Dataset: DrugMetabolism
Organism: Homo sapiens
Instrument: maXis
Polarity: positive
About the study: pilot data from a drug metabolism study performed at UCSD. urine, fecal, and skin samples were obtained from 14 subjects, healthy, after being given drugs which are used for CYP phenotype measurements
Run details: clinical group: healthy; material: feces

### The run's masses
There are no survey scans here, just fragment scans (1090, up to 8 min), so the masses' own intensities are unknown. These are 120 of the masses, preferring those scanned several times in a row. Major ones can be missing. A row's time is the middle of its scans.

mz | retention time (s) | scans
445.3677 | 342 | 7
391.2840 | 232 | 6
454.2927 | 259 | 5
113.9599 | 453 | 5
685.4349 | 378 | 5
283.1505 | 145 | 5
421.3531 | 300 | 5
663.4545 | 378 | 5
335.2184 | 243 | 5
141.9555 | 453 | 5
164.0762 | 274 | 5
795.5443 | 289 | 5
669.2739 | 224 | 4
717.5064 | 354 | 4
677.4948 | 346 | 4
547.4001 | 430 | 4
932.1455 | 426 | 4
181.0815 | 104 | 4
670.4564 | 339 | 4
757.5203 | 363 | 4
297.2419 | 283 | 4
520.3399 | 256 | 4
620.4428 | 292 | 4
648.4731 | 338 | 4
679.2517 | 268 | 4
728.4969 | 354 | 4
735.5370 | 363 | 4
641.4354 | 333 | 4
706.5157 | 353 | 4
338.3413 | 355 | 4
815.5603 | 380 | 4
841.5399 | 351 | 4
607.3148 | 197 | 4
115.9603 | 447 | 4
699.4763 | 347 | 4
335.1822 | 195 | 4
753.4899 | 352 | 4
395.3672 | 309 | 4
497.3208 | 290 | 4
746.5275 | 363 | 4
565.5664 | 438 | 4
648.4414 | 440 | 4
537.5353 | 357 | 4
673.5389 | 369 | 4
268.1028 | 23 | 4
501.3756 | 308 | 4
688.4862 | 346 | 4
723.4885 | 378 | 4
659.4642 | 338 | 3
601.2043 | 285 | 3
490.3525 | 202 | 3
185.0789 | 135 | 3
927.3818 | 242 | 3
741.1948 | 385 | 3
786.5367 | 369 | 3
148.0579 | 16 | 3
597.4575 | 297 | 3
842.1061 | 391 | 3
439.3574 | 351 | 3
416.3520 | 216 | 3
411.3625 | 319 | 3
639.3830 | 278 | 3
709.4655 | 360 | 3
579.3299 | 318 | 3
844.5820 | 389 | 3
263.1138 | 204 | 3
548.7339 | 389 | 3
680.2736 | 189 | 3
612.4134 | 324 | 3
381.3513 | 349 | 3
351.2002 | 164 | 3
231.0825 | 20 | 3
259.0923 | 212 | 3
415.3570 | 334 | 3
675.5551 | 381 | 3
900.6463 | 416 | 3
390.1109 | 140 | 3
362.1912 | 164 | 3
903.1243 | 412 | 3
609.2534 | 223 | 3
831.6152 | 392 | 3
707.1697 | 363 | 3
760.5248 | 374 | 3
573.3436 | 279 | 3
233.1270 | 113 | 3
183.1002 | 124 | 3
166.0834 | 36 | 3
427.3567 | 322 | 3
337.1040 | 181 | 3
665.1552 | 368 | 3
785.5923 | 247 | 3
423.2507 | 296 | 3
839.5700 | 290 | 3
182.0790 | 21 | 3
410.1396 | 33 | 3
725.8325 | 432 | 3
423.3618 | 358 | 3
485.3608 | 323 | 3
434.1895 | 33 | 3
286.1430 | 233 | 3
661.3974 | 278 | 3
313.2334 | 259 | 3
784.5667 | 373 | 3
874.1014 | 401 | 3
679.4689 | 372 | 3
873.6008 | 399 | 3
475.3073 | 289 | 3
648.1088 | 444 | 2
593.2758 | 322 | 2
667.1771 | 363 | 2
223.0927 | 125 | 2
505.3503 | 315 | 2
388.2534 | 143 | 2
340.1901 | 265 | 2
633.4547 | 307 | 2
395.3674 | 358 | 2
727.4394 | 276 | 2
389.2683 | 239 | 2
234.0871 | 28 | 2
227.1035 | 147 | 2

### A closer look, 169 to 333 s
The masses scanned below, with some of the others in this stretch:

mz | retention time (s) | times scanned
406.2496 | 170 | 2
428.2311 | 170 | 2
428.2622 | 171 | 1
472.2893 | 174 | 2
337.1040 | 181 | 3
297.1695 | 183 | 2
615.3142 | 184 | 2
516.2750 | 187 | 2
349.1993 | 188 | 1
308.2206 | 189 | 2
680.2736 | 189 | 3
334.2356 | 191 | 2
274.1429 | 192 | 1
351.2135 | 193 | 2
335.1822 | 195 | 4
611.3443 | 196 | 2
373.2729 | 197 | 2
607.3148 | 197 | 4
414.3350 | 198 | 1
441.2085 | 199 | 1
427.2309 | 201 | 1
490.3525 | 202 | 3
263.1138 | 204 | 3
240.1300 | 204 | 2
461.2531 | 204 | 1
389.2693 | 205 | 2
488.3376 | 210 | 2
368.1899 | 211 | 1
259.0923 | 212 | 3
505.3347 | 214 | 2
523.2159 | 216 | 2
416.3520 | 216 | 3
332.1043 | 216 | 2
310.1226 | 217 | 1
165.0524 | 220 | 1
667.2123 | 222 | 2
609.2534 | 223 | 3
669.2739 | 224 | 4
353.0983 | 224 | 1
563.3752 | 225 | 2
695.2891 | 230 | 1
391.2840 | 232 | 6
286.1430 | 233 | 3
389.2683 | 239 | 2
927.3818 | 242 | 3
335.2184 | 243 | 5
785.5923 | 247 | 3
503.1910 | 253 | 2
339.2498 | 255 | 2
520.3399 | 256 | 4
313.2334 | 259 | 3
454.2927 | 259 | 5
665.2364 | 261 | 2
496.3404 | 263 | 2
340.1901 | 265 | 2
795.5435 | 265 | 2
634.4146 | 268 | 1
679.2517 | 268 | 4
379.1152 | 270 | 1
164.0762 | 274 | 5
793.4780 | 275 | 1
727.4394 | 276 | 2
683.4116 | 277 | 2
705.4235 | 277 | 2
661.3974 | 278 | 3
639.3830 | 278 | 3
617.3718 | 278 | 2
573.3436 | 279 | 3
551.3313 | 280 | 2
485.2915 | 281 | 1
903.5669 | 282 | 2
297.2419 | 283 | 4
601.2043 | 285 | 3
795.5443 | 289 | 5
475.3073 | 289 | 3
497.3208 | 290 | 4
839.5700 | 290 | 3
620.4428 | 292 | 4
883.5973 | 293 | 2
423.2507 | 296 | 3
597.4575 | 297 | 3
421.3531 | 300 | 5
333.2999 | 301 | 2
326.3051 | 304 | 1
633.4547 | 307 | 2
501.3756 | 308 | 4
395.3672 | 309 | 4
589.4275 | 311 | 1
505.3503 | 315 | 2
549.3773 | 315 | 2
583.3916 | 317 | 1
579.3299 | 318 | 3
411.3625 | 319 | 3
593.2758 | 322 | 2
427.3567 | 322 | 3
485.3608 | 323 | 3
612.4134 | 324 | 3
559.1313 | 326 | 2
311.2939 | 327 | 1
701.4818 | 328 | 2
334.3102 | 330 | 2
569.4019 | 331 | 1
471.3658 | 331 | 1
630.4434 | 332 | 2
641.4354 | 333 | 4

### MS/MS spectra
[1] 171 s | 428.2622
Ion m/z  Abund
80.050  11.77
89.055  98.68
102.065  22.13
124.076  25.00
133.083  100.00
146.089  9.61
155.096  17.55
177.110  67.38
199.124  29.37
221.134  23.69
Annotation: By mass alone: 124.076 C7H10NO+, 80.050 C5H6N+.

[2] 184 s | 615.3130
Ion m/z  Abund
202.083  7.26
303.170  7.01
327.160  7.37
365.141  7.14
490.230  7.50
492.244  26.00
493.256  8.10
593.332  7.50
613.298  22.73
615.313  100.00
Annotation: C33H44N4NaO6+; most likely C33H44N4O6 as [M+Na]+. No structure assigned. Another ion of the same compound would help confirm this. Estimated probability 0.82.

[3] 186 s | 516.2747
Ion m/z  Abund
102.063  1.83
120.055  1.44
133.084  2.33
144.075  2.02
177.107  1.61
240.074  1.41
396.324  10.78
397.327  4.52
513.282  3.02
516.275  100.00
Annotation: C27H43NNaO5S+; most likely C27H43NO5S as [M+Na]+. No structure assigned. Another ion of the same compound would help confirm this. Estimated probability 0.76.
Peak assignments: 516.275: C27H43NNaO5S+ precursor; 396.324: C25H43NNaO+

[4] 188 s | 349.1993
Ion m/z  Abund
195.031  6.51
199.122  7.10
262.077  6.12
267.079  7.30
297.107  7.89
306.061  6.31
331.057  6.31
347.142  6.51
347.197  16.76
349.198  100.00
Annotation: Best ion formula, uncertain: C20H29O5+. A better scan would help confirm this.

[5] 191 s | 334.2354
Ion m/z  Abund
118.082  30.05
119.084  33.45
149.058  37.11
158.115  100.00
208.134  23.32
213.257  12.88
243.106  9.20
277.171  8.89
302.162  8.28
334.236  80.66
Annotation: Best ion formula, uncertain: C20H32NO3+. A better scan would help confirm this. Estimated probability 0.71.
Peak assignments: 334.236: C20H32NO3+ precursor; 208.134: C12H18NO2+; 158.115: C8H16NO2+; 149.058: C9H9O2+; 119.084: C9H11+

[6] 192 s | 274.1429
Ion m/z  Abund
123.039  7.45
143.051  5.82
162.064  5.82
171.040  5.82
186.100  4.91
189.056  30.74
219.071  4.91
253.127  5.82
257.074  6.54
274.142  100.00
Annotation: Best ion formula, uncertain: C16H20NO3+. A better scan would help confirm this.

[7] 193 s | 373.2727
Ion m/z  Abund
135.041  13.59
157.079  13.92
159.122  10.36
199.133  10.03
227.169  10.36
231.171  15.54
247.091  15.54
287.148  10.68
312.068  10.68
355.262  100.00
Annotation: Best ion formula, uncertain: C24H37O3+. Estimated probability 0.77.
Peak assignments: 355.262: C24H35O2+ (loss of H2O); 231.171: C16H23O+; 199.133: C11H19O3+

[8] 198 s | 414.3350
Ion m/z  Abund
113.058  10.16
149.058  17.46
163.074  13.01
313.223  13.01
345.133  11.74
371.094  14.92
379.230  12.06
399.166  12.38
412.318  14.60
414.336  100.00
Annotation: Best ion formula, uncertain: C27H44NO2+. Another ion of the same compound would help confirm this.

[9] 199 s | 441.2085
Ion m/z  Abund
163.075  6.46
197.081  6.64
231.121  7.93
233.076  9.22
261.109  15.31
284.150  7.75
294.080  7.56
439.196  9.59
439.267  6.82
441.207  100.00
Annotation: Best ion formula, uncertain: C20H34NaO9+. A better scan would help confirm this.

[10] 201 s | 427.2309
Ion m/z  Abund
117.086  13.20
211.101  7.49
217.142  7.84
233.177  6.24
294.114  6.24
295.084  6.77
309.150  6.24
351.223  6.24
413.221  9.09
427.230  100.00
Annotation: Best ion formula, uncertain: C20H36NaO8+. Another ion of the same compound would help confirm this.

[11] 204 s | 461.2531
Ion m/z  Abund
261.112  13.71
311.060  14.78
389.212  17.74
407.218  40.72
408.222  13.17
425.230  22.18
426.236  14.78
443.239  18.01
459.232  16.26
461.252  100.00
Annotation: Best ion formula, uncertain: C26H37O7+. Estimated probability 0.71.
Peak assignments: 461.252: C26H37O7+ precursor; 443.239: C26H35O6+ (loss of H2O); 425.230: C26H33O5+ (loss of 2 H2O); 407.218: C26H31O4+ (loss of 3 H2O); 389.212: C26H29O3+; 261.112: C15H17O4+

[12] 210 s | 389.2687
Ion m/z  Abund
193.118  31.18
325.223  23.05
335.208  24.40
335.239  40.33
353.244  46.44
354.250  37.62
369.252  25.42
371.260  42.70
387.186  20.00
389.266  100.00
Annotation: C24H37O4+; most likely C24H36O4 as [M+H]+. No structure assigned.

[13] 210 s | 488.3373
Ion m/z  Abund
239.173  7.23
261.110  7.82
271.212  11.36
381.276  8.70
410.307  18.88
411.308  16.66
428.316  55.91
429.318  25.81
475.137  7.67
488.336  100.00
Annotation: Best ion formula, uncertain: C29H46NO5+. Estimated probability 0.56.
Peak assignments: 488.336: C29H46NO5+ precursor; 428.316: C27H42NO3+ (loss of C2H4O2); 411.308: C24H43O5+ (loss of C5H3N); 410.307: C27H40NO2+ (loss of C2H6O3); 381.276: C26H37O2+; 261.110: C15H17O4+

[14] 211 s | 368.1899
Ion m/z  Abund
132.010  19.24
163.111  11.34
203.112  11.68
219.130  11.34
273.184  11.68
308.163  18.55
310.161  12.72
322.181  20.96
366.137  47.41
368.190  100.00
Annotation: Best ion formula, uncertain: C19H30NO4S+. The call may need more than this one scan. Estimated probability 0.51.
Peak assignments: 368.190: C19H30NO4S+ precursor; 322.181: C18H28NO2S+ (loss of CH2O2); 308.163: C17H26NO2S+ (loss of C2H4O2); 273.184: C18H25O2+ (loss of CH5NO2S); 163.111: C11H15O+; 132.010: C4H6NO2S+

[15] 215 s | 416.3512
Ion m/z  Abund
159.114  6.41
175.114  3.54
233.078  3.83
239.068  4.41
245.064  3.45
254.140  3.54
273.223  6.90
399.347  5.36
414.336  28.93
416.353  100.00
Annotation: Best ion formula, uncertain: C27H46NO2+.

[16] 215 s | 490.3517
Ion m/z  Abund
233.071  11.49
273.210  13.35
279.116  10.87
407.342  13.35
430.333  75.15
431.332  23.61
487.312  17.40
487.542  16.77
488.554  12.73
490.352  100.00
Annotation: Best ion formula, uncertain: C29H48NO5+. A better scan would help confirm this.

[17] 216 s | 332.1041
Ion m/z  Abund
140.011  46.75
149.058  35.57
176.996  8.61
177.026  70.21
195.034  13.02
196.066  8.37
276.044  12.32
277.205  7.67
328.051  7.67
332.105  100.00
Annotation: C12H24NNaO4PS+; most likely C12H24NO4PS as [M+Na]+. No structure assigned. Another ion of the same compound would help confirm this. Estimated probability 0.76.
Peak assignments: 332.105: C12H24NNaO4PS+ precursor; 276.044: C8H16NNaO4PS+ (loss of C4H8); 177.026: C4H11NaO4P+

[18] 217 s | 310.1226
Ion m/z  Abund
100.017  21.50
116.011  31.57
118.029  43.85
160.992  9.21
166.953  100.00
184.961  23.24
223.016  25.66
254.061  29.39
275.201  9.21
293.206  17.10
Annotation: Comes out with scan 17, and together they fit one molecule, C12H24NO4PS, as [M+Na]+ there and [M+H]+ here. The ion is then C12H25NO4PS+.
Peak assignments: 254.061: C8H17NO4PS+ (loss of C4H8); 223.016: C7H12O4PS+ (loss of C5H13N); 118.029: C7H4NO+

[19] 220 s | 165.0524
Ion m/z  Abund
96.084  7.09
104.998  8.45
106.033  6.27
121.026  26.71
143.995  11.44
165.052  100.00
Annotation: Best ion formula, uncertain: C7H10NaO3+.

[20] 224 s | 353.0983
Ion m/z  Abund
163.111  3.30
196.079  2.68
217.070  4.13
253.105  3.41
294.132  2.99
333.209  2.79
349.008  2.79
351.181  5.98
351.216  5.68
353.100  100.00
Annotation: The ion is C18H18NaO6+. Another ion of the same compound would help confirm this.

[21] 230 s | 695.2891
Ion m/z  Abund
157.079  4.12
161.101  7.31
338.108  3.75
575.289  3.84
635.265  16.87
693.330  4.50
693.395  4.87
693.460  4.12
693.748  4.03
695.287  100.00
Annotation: Best ion formula, uncertain: C32H48NaO15+. A better scan would help confirm this. Estimated probability 0.82.
Peak assignments: 695.287: C32H48NaO15+ precursor; 635.265: C30H44NaO13+ (loss of C2H4O2)

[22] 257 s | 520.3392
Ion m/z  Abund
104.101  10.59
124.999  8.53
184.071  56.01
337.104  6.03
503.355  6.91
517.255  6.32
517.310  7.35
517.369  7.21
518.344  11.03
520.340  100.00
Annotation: Best ion formula, uncertain: C26H51NO7P+. Estimated probability 0.87.
Peak assignments: 520.340: C26H51NO7P+ precursor; 184.071: C5H15NO4P+; 124.999: C2H6O4P+

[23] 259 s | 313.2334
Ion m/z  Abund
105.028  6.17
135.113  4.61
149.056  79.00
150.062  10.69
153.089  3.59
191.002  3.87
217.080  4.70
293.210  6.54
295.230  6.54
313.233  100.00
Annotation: The ion is C18H33O4+. A better scan would help confirm this.

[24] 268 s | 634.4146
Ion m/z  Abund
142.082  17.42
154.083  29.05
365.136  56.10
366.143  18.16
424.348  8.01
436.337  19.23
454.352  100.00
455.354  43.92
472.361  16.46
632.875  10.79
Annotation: Neutral losses: C6H10O5 to 472.361, C6H12O6 to 454.352.

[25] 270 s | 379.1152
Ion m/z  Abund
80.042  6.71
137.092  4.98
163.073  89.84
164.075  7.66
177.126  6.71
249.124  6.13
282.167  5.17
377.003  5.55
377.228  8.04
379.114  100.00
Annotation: Best ion formula, uncertain: C20H20NaO6+. Estimated probability 0.72.
Peak assignments: 379.114: C20H20NaO6+ precursor; 177.126: C12H17O+

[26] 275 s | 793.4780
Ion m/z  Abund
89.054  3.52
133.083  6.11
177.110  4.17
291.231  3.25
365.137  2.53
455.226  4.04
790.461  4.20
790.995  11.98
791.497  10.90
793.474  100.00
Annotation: Best ion formula, uncertain: C36H73O18+.

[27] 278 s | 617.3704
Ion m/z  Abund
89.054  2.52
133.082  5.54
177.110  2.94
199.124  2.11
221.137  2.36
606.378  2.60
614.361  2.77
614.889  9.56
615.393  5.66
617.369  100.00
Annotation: Best ion formula, uncertain: C28H57O14+. A better scan would help confirm this.

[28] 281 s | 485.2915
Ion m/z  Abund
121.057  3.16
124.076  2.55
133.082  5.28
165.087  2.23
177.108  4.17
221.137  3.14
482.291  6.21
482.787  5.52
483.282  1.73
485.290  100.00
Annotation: By mass alone: 124.076 C7H10NO+.

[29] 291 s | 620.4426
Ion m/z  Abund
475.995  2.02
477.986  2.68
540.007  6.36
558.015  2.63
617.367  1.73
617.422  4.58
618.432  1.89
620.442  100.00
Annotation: Best ion formula, uncertain: C32H62NO10+. The call may need more than this one scan.

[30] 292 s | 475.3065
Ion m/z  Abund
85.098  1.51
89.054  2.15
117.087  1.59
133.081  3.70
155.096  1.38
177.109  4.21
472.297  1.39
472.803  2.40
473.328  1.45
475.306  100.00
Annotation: Not annotated.

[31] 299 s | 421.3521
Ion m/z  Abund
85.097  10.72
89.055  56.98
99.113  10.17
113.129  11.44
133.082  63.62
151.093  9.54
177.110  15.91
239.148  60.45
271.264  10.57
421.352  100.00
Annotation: The ion is C23H49O6+. A better scan would help confirm this.

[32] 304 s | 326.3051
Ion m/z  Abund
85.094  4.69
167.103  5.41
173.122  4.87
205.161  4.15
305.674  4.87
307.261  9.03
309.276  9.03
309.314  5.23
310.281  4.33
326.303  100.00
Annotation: Best ion formula, uncertain: C20H40NO2+.

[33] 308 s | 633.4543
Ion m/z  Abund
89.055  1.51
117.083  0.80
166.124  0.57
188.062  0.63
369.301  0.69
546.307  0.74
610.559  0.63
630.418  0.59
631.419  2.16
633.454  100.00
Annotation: Best ion formula, uncertain: C32H66NaO10+. Another ion of the same compound would help confirm this.

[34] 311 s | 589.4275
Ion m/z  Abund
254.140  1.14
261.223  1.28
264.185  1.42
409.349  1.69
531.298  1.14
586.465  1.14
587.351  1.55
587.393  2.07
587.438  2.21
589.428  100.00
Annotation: Best ion formula, uncertain: C30H62NaO9+. Another ion of the same compound would help confirm this.

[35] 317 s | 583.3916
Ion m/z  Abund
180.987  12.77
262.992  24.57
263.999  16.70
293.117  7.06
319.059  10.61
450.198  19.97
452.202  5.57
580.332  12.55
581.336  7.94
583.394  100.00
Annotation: Best ion formula, uncertain: C34H56NaO6+. Another ion of the same compound would help confirm this.

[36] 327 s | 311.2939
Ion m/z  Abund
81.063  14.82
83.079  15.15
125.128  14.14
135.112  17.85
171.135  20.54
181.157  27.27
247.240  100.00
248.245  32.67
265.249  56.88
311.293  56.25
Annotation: C20H39O2+; most likely C20H38O2 as [M+H]+. No structure assigned.

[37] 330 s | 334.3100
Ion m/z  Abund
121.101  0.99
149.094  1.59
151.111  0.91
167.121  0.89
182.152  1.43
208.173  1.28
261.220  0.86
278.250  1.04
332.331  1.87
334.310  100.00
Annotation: Best ion formula, uncertain: C22H40NO+. A better scan would help confirm this.

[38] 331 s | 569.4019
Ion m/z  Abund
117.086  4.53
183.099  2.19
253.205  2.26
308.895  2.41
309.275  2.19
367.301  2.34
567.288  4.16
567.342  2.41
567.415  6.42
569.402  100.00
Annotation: Best ion formula, uncertain: C30H58NaO8+. Another ion of the same compound would help confirm this.

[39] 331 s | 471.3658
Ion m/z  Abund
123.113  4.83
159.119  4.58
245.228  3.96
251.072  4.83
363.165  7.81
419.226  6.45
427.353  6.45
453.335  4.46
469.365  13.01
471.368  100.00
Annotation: Best ion formula, uncertain: C25H52NaO6+. Another ion of the same compound would help confirm this.

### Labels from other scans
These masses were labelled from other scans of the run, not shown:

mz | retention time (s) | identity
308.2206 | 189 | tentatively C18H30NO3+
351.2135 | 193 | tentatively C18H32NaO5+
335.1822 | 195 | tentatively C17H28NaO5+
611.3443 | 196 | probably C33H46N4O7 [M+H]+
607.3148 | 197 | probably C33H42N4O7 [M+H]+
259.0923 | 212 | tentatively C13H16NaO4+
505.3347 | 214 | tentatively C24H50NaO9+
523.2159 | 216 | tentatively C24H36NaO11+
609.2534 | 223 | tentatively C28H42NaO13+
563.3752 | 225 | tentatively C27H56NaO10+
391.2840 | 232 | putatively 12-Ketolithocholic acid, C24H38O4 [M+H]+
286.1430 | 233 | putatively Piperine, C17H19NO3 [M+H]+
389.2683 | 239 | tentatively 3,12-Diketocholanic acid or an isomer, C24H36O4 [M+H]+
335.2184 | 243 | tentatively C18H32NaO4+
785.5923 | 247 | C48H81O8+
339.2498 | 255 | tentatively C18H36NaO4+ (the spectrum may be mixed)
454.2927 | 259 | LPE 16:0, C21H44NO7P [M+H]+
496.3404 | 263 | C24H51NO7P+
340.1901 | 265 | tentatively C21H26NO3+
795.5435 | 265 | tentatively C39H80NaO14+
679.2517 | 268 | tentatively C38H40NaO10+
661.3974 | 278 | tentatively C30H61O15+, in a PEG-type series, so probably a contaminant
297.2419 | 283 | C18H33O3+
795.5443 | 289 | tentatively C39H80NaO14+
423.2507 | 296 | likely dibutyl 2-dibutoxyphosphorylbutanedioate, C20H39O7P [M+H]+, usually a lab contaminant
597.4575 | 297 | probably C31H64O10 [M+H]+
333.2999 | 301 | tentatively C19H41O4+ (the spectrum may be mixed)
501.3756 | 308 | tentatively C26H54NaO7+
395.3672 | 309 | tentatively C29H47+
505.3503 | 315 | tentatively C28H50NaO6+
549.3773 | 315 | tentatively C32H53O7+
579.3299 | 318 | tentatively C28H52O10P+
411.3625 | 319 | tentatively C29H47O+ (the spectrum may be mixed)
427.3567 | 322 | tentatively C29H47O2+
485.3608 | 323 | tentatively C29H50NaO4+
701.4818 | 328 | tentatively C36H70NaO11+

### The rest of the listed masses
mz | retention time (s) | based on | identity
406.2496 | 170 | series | probably a PEG-type polymer or detergent, in a series 44.026 Da apart in neutral mass
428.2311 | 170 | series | probably a PEG-type polymer or detergent, in a series 44.026 Da apart in neutral mass
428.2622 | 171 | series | probably a PEG-type polymer or detergent, in a series 44.026 Da apart in neutral mass
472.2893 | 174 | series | probably a PEG-type polymer or detergent, in a series 44.026 Da apart in neutral mass
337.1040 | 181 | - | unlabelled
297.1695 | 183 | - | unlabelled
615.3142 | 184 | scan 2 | probably C33H44N4O6 [M+Na]+
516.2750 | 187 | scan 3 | probably C27H43NO5S [M+Na]+
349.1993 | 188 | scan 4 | tentatively C20H29O5+
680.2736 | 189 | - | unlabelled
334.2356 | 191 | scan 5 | tentatively C20H32NO3+
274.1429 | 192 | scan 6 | tentatively C16H20NO3+
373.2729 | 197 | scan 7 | tentatively C24H37O3+
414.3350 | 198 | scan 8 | tentatively C27H44NO2+
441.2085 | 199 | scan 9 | tentatively C20H34NaO9+
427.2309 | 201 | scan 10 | tentatively C20H36NaO8+
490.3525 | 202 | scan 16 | tentatively C29H48NO5+
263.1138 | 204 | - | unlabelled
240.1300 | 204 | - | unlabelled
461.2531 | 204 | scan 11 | tentatively C26H37O7+
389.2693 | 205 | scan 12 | probably C24H36O4 [M+H]+
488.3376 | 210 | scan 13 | tentatively C29H46NO5+
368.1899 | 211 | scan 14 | tentatively C19H30NO4S+
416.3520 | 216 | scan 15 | tentatively C27H46NO2+
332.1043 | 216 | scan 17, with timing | probably [M+Na]+ of the molecule that gives 310.1226 (C12H24NO4PS)
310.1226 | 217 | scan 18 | probably C12H24NO4PS [M+H]+
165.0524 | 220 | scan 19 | tentatively C7H10NaO3+
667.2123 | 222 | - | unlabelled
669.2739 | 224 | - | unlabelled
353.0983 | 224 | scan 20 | probably C18H18NaO6+
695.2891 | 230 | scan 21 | tentatively C32H48NaO15+
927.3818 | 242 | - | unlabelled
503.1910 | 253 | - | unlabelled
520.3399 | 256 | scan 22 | tentatively C26H51NO7P+
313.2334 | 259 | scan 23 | probably C18H33O4+
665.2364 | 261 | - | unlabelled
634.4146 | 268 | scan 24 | unlabelled
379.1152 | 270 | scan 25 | tentatively C20H20NaO6+
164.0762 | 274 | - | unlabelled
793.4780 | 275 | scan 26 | tentatively C36H73O18+, in a PEG-type series, so probably a contaminant
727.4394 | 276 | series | probably a PEG-type polymer or detergent, in a series 44.026 Da apart in neutral mass
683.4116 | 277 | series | probably a PEG-type polymer or detergent, in a series 44.026 Da apart in neutral mass
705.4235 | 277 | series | probably a PEG-type polymer or detergent, in a series 44.026 Da apart in neutral mass
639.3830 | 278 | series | probably a PEG-type polymer or detergent, in a series 44.026 Da apart in neutral mass
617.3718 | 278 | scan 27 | tentatively C28H57O14+, in a PEG-type series, so probably a contaminant
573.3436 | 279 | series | probably a PEG-type polymer or detergent, in a series 44.026 Da apart in neutral mass
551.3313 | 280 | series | probably a PEG-type polymer or detergent, in a series 44.026 Da apart in neutral mass
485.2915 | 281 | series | probably a PEG-type polymer or detergent, in a series 44.026 Da apart in neutral mass
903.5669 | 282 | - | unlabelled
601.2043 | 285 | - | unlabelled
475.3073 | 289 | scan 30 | unlabelled
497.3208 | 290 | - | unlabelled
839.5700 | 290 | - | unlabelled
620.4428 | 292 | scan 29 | tentatively C32H62NO10+
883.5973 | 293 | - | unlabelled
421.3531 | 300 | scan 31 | probably C23H49O6+
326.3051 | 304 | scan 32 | tentatively C20H40NO2+
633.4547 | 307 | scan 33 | tentatively C32H66NaO10+
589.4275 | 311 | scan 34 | tentatively C30H62NaO9+
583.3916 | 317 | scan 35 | tentatively C34H56NaO6+
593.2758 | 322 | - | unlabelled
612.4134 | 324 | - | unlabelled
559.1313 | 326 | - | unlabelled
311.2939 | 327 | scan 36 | probably C20H38O2 [M+H]+
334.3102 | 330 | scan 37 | tentatively C22H40NO+
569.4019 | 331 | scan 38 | tentatively C30H58NaO8+
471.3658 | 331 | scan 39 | tentatively C25H52NaO6+
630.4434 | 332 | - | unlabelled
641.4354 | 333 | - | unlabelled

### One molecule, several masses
- At 217 s, 2 masses probably come from one molecule, C12H24NO4PS: 310.1226 [M+H]+ and 332.1043 [M+Na]+.